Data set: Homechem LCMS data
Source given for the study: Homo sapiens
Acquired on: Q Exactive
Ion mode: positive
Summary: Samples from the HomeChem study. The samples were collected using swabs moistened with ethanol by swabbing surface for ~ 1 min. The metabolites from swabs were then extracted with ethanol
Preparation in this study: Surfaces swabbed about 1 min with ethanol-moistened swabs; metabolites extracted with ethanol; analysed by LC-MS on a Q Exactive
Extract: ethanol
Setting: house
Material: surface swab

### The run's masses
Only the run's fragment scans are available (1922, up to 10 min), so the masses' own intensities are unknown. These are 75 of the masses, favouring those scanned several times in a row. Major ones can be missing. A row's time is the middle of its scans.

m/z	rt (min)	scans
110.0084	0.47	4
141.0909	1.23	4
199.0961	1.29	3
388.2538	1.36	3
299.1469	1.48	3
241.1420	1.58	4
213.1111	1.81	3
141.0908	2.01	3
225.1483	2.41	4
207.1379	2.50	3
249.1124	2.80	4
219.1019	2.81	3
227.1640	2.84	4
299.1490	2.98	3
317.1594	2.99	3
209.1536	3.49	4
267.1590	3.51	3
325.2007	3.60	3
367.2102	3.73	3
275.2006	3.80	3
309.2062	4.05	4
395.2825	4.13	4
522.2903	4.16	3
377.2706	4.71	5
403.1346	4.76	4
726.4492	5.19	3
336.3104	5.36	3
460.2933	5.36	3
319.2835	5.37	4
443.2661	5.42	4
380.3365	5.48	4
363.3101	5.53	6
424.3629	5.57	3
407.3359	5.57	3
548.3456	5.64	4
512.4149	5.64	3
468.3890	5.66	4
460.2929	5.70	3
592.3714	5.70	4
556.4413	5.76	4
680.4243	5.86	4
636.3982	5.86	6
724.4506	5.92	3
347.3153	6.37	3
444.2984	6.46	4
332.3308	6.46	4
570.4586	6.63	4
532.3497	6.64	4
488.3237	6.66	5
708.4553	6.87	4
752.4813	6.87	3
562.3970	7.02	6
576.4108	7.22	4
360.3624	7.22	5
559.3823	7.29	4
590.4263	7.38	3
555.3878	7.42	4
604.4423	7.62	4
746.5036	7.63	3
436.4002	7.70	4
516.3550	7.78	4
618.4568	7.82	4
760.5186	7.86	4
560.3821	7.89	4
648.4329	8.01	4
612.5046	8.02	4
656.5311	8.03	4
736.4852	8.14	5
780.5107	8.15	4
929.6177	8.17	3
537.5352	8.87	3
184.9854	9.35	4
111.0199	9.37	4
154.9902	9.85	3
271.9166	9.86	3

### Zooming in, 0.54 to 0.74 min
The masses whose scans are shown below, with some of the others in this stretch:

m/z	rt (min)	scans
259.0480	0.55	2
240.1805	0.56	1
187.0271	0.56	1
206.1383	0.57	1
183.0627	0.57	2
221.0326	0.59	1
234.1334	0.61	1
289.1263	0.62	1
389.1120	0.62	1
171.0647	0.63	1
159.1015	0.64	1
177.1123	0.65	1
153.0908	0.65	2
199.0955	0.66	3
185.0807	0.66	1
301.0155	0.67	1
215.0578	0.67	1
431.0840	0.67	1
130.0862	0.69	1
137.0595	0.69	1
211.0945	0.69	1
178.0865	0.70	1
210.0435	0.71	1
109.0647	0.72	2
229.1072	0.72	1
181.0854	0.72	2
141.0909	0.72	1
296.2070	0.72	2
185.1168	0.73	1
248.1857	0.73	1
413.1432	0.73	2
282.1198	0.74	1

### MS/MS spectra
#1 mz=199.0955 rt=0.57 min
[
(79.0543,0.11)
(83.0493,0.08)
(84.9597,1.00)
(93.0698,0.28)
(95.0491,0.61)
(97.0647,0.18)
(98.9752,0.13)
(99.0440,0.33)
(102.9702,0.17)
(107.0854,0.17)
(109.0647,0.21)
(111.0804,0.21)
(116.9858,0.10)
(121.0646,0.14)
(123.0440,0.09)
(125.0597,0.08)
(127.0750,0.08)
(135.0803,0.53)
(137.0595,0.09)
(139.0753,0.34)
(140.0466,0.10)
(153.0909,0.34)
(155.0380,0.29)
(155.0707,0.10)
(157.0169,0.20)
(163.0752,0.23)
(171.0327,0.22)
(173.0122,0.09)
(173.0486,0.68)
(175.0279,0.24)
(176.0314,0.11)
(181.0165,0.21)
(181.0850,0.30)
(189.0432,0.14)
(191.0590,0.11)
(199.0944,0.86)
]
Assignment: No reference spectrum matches. No confident formula. Neutral losses: H2O to 181.0850, CH2O2 to 153.0909, C2H4O2 to 139.0753, CH2O2 + H2O to 135.0803. Fragments with one fitting formula: 155.0707 C8H11O3+, 135.0803 C9H11O+, 125.0597 C7H9O2+, 123.0440 C7H7O2+, 121.0646 C8H9O+, 111.0804 C7H11O+, 109.0647 C7H9O+, 107.0854 C8H11+, 99.0440 C5H7O2+, 97.0647 C6H9O+, 95.0491 C6H7O+, 93.0698 C7H9+, 83.0493 C5H7O+, 79.0543 C6H7+.

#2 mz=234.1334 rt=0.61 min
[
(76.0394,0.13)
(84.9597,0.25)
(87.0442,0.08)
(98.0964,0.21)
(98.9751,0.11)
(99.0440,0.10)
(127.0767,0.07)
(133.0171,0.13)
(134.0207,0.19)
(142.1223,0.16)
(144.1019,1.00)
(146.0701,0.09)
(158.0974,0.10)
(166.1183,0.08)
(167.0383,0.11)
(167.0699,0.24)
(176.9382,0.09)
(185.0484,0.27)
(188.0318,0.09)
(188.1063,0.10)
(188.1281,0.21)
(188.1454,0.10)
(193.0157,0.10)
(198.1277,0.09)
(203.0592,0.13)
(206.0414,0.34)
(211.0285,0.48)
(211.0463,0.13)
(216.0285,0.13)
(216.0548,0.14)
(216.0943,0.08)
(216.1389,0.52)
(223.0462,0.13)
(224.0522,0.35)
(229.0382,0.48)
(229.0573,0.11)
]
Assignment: Ion C10H20NO5+, likely [M+H]+ of C10H19NO5; structure open.

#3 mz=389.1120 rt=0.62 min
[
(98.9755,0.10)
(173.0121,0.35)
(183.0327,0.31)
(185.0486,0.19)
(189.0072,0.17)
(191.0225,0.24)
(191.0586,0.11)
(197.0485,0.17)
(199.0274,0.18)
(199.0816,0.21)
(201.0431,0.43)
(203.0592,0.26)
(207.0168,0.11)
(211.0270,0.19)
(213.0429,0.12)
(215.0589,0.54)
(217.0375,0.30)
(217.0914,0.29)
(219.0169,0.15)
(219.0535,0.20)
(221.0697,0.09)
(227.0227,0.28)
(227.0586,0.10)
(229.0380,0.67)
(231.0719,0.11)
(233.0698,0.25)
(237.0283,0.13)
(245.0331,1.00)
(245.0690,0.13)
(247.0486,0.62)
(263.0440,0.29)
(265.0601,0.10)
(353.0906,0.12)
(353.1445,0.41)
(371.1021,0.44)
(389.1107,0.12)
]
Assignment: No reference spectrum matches. Ranked ion formulas (unconfirmed): C14H21N4O7S+ 0.23. Neutral losses: H2O to 371.1021, 2 H2O to 353.0906, C6H10O5 to 227.0586.

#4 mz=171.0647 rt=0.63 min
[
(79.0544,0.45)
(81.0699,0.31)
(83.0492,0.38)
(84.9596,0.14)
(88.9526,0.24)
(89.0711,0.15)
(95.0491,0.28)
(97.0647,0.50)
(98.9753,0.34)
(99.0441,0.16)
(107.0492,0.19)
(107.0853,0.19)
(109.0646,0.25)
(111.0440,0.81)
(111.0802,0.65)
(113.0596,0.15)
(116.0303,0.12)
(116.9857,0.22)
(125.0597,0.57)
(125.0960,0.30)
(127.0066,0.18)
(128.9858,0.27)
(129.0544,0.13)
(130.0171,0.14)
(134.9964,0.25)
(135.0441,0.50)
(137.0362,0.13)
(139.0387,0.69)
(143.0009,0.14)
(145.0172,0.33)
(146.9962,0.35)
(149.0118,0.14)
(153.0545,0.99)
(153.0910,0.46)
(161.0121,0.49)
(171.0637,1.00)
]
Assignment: Ion formula C8H11O4+; adduct and structure open. Estimated probability 0.99.
Ranked candidates for C8H10O4 [M+H]+: 3,4,4a,7,8,8a-hexahydropyrano[3,2-b]pyran-2,6-dione, O=C1CCC2OC(=O)CCC2O1: 0.10; O=CC1CC2OC(=O)CCC2O1: 0.08; something else: 0.82
Assigned peaks: m/z 171.0637 precursor; m/z 153.0545 C8H9O3+ loss of H2O; m/z 139.0387 C7H7O3+ loss of CH4O; m/z 135.0441 C8H7O2+ loss of 2 H2O; m/z 129.0544 C6H9O3+ loss of C2H2O; m/z 125.0597 C7H9O2+ loss of CH2O2; m/z 113.0596 C6H9O2+ loss of C2H2O2; m/z 111.0440 C6H7O2+ loss of C2H4O2; m/z 109.0646 C7H9O+ loss of CH2O3; m/z 107.0492 C7H7O+ loss of CH2O2 + H2O; m/z 99.0441 C5H7O2+ loss of C3H4O2; m/z 97.0647 C6H9O+ loss of C2H2O3; m/z 95.0491 C6H7O+ loss of C2H4O3; m/z 83.0492 C5H7O+ loss of C3H4O3; m/z 81.0699 C6H9+ loss of C2H2O4; m/z 79.0544 C6H7+ loss of C2H4O4

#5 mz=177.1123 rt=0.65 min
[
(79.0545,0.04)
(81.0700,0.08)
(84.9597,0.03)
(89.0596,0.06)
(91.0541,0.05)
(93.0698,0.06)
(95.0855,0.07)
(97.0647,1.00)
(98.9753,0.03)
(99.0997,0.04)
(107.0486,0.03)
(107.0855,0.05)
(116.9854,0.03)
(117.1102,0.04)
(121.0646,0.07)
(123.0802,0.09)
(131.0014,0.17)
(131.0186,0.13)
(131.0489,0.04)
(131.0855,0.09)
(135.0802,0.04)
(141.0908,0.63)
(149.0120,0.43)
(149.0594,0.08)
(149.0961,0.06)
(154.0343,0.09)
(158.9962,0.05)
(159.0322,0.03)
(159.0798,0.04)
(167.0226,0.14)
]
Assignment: Ion C8H17O4+, likely [M+H]+ of C8H16O4; structure open. Estimated probability 0.79.
Assigned peaks: m/z 141.0908 C8H13O2+ loss of 2 H2O; m/z 123.0802 C8H11O+ loss of 3 H2O; m/z 97.0647 C6H9O+; m/z 95.0855 C7H11+; m/z 93.0698 C7H9+; m/z 91.0541 C7H7+; m/z 89.0596 C4H9O2+ loss of C4H8O2; m/z 81.0700 C6H9+; m/z 79.0545 C6H7+

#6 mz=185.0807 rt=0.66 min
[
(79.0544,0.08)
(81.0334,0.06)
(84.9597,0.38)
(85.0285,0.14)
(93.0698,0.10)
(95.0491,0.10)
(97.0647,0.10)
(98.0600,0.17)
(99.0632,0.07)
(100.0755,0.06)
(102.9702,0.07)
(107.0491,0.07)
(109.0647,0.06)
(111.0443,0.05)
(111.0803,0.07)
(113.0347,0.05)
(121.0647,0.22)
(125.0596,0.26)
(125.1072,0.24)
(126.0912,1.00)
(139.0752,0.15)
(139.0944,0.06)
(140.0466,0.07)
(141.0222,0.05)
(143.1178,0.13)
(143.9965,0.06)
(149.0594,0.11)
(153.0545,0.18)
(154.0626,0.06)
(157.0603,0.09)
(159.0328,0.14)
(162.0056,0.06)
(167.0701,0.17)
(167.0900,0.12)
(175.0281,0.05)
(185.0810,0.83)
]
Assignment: Ion C9H13O4+, likely [M+H]+ of C9H12O4; structure open.

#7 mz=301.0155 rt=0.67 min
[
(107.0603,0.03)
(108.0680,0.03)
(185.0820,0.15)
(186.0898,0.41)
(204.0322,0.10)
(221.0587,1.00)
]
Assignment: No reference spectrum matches. Ranked ion formulas (unconfirmed): C10H10ClN4O3S+ 0.35. Neutral losses: SO3 to 221.0587.

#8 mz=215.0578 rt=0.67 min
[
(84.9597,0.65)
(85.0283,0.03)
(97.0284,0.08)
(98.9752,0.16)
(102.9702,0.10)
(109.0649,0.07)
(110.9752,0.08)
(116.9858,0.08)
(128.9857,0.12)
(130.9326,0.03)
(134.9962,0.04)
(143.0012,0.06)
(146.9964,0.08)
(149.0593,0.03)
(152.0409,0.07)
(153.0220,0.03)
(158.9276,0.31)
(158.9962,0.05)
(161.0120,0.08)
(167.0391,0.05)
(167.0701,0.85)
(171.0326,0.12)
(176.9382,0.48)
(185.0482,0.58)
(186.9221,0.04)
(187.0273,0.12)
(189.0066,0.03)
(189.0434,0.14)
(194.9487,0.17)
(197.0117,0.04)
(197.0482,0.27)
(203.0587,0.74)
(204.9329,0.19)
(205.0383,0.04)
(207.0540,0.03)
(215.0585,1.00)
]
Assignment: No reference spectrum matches. No confident formula. Neutral losses: H2O to 197.0482, C2H4 to 187.0273, CH2O to 185.0482. Fragments with one fitting formula: 109.0649 C7H9O+, 97.0284 C5H5O2+.

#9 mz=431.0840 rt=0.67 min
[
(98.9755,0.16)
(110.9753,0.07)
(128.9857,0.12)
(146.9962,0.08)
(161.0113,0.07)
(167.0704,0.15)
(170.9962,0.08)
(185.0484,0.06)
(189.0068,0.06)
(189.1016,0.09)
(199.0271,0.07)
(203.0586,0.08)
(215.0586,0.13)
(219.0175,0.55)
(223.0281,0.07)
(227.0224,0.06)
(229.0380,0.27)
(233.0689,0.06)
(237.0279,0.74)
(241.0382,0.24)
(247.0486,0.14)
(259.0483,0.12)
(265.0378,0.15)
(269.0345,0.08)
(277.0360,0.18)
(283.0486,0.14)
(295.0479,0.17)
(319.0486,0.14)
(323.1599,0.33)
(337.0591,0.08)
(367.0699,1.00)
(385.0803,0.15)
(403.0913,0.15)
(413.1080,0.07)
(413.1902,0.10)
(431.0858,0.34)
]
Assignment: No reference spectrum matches. Ranked ion formulas (unconfirmed): C17H20ClN2O9+ 0.09.

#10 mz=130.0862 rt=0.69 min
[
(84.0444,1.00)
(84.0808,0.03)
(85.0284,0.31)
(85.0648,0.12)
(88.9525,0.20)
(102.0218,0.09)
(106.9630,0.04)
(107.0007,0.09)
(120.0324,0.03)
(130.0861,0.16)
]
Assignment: Ion formula C6H12NO2+; adduct and structure open. Estimated probability 0.99.
Assigned peaks: m/z 130.0861 precursor; m/z 85.0648 C5H9O+ loss of CH3NO; m/z 85.0284 C4H5O2+ loss of C2H7N; m/z 84.0444 C4H6NO+ loss of C2H6O

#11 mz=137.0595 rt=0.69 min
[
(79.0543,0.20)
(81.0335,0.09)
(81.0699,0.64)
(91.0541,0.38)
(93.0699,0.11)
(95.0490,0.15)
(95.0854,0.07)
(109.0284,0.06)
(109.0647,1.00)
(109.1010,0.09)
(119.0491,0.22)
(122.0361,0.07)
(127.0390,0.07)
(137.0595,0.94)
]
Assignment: Ion formula C8H9O2+; adduct and structure open. Estimated probability 1.00.
Assigned peaks: m/z 137.0595 precursor; m/z 119.0491 C8H7O+ loss of H2O; m/z 109.0647 C7H9O+ loss of CO; m/z 109.0284 C6H5O2+ loss of C2H4; m/z 95.0490 C6H7O+ loss of C2H2O; m/z 93.0699 C7H9+ loss of CO2; m/z 91.0541 C7H7+ loss of CH2O2; m/z 81.0699 C6H9+ loss of C2O2; m/z 81.0335 C5H5O+ loss of C3H4O; m/z 79.0543 C6H7+ loss of C2H2O2

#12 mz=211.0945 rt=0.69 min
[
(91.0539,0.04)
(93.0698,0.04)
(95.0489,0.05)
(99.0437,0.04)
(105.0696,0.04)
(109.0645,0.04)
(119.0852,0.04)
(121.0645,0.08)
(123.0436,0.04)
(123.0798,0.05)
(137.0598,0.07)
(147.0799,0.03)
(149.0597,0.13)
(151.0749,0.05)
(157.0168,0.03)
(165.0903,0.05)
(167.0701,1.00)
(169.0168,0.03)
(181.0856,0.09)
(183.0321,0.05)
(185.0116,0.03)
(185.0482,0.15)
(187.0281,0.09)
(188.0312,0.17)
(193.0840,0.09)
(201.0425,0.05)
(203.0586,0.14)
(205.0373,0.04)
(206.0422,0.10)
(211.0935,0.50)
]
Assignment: Ion formula probably C9H16NaO4+. A better scan would help confirm this.

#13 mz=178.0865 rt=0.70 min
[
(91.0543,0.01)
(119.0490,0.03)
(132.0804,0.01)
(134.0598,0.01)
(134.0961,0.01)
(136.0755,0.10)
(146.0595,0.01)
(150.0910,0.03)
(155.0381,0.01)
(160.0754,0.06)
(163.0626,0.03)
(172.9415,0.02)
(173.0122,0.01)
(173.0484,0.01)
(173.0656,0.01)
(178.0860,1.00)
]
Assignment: Ion C10H12NO2+, likely [M+H]+ of C10H11NO2; structure open. Estimated probability 0.89.
Ranked candidates for C10H11NO2 [M+H]+: 5-Hydroxytryptophol, OCCc1c[nH]c2ccc(O)cc12: 0.14; something else: 0.86
Assigned peaks: m/z 178.0860 precursor; m/z 163.0626 C9H9NO2+•; m/z 160.0754 C10H10NO+ loss of H2O; m/z 150.0910 C9H12NO+ loss of CO; m/z 146.0595 C9H8NO+ loss of CH4O; m/z 136.0755 C8H10NO+ loss of C2H2O; m/z 134.0961 C9H12N+ loss of CO2; m/z 134.0598 C8H8NO+ loss of C2H4O; m/z 132.0804 C9H10N+ loss of CH2O2; m/z 119.0490 C8H7O+ loss of C2H5NO; m/z 91.0543 C7H7+ loss of C3H5NO2

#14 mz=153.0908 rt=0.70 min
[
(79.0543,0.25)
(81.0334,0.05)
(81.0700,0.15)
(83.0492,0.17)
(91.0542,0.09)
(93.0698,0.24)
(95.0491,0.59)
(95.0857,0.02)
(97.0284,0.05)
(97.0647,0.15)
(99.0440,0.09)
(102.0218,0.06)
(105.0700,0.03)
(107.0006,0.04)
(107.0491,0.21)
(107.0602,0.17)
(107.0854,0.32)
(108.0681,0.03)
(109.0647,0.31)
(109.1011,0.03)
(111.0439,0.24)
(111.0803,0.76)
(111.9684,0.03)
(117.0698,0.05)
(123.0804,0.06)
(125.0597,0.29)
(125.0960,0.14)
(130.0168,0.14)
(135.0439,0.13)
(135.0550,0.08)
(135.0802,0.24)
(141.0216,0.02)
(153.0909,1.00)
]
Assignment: Ion formula C9H13O2+; adduct and structure open. Estimated probability 1.00.
Assigned peaks: m/z 153.0909 precursor; m/z 135.0802 C9H11O+ loss of H2O; m/z 125.0960 C8H13O+ loss of CO; m/z 125.0597 C7H9O2+ loss of C2H4; m/z 123.0804 C8H11O+ loss of CH2O; m/z 117.0698 C9H9+ loss of 2 H2O; m/z 111.0803 C7H11O+ loss of C2H2O; m/z 111.0439 C6H7O2+ loss of C3H6; m/z 109.0647 C7H9O+ loss of C2H4O; m/z 107.0854 C8H11+ loss of CH2O2; m/z 107.0491 C7H7O+ loss of C2H6O; m/z 99.0440 C5H7O2+ loss of C4H6; m/z 97.0647 C6H9O+ loss of C3H4O; m/z 97.0284 C5H5O2+ loss of C4H8; m/z 95.0491 C6H7O+ loss of C3H6O; m/z 93.0698 C7H9+ loss of C2H4O2; m/z 91.0542 C7H7+ loss of C2H6O2; m/z 83.0492 C5H7O+ loss of C4H6O; m/z 81.0700 C6H9+ loss of C3H4O2; m/z 81.0334 C5H5O+ loss of C4H8O; m/z 79.0543 C6H7+ loss of C3H6O2

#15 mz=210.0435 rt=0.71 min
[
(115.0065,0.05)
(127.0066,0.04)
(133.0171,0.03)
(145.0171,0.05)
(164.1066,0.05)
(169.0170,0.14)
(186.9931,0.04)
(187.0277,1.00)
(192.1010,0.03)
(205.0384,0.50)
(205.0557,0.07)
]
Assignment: Reads as calcium adduct ion (CaC8H12NO3+). Estimated probability 0.70.

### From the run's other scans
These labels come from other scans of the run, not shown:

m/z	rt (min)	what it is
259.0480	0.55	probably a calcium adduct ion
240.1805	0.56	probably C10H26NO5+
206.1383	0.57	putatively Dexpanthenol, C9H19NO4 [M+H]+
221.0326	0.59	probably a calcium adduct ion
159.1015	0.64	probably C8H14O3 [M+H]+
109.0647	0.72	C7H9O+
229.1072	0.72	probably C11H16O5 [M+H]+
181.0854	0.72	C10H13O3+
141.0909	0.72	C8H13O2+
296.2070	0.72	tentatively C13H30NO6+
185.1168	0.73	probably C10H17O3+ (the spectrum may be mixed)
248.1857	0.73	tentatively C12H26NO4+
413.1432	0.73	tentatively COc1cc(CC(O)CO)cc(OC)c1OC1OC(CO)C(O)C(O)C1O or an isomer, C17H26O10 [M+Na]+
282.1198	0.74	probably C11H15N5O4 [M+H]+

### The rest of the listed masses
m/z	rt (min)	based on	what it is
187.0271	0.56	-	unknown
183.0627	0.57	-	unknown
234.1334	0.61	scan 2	probably C10H19NO5 [M+H]+
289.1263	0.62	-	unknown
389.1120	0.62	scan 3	unknown
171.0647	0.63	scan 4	C8H11O4+
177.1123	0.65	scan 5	probably C8H16O4 [M+H]+
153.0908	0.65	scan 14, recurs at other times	C9H13O2+ (perhaps background, or a peak's tail)
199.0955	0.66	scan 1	unknown
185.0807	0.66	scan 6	probably C9H12O4 [M+H]+
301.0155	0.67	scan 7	unknown
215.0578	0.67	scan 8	unknown
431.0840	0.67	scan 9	unknown
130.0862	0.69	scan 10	C6H12NO2+
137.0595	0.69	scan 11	C8H9O2+
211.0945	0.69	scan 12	tentatively C9H16NaO4+
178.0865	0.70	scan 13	probably C10H11NO2 [M+H]+
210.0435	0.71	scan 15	probably a calcium adduct ion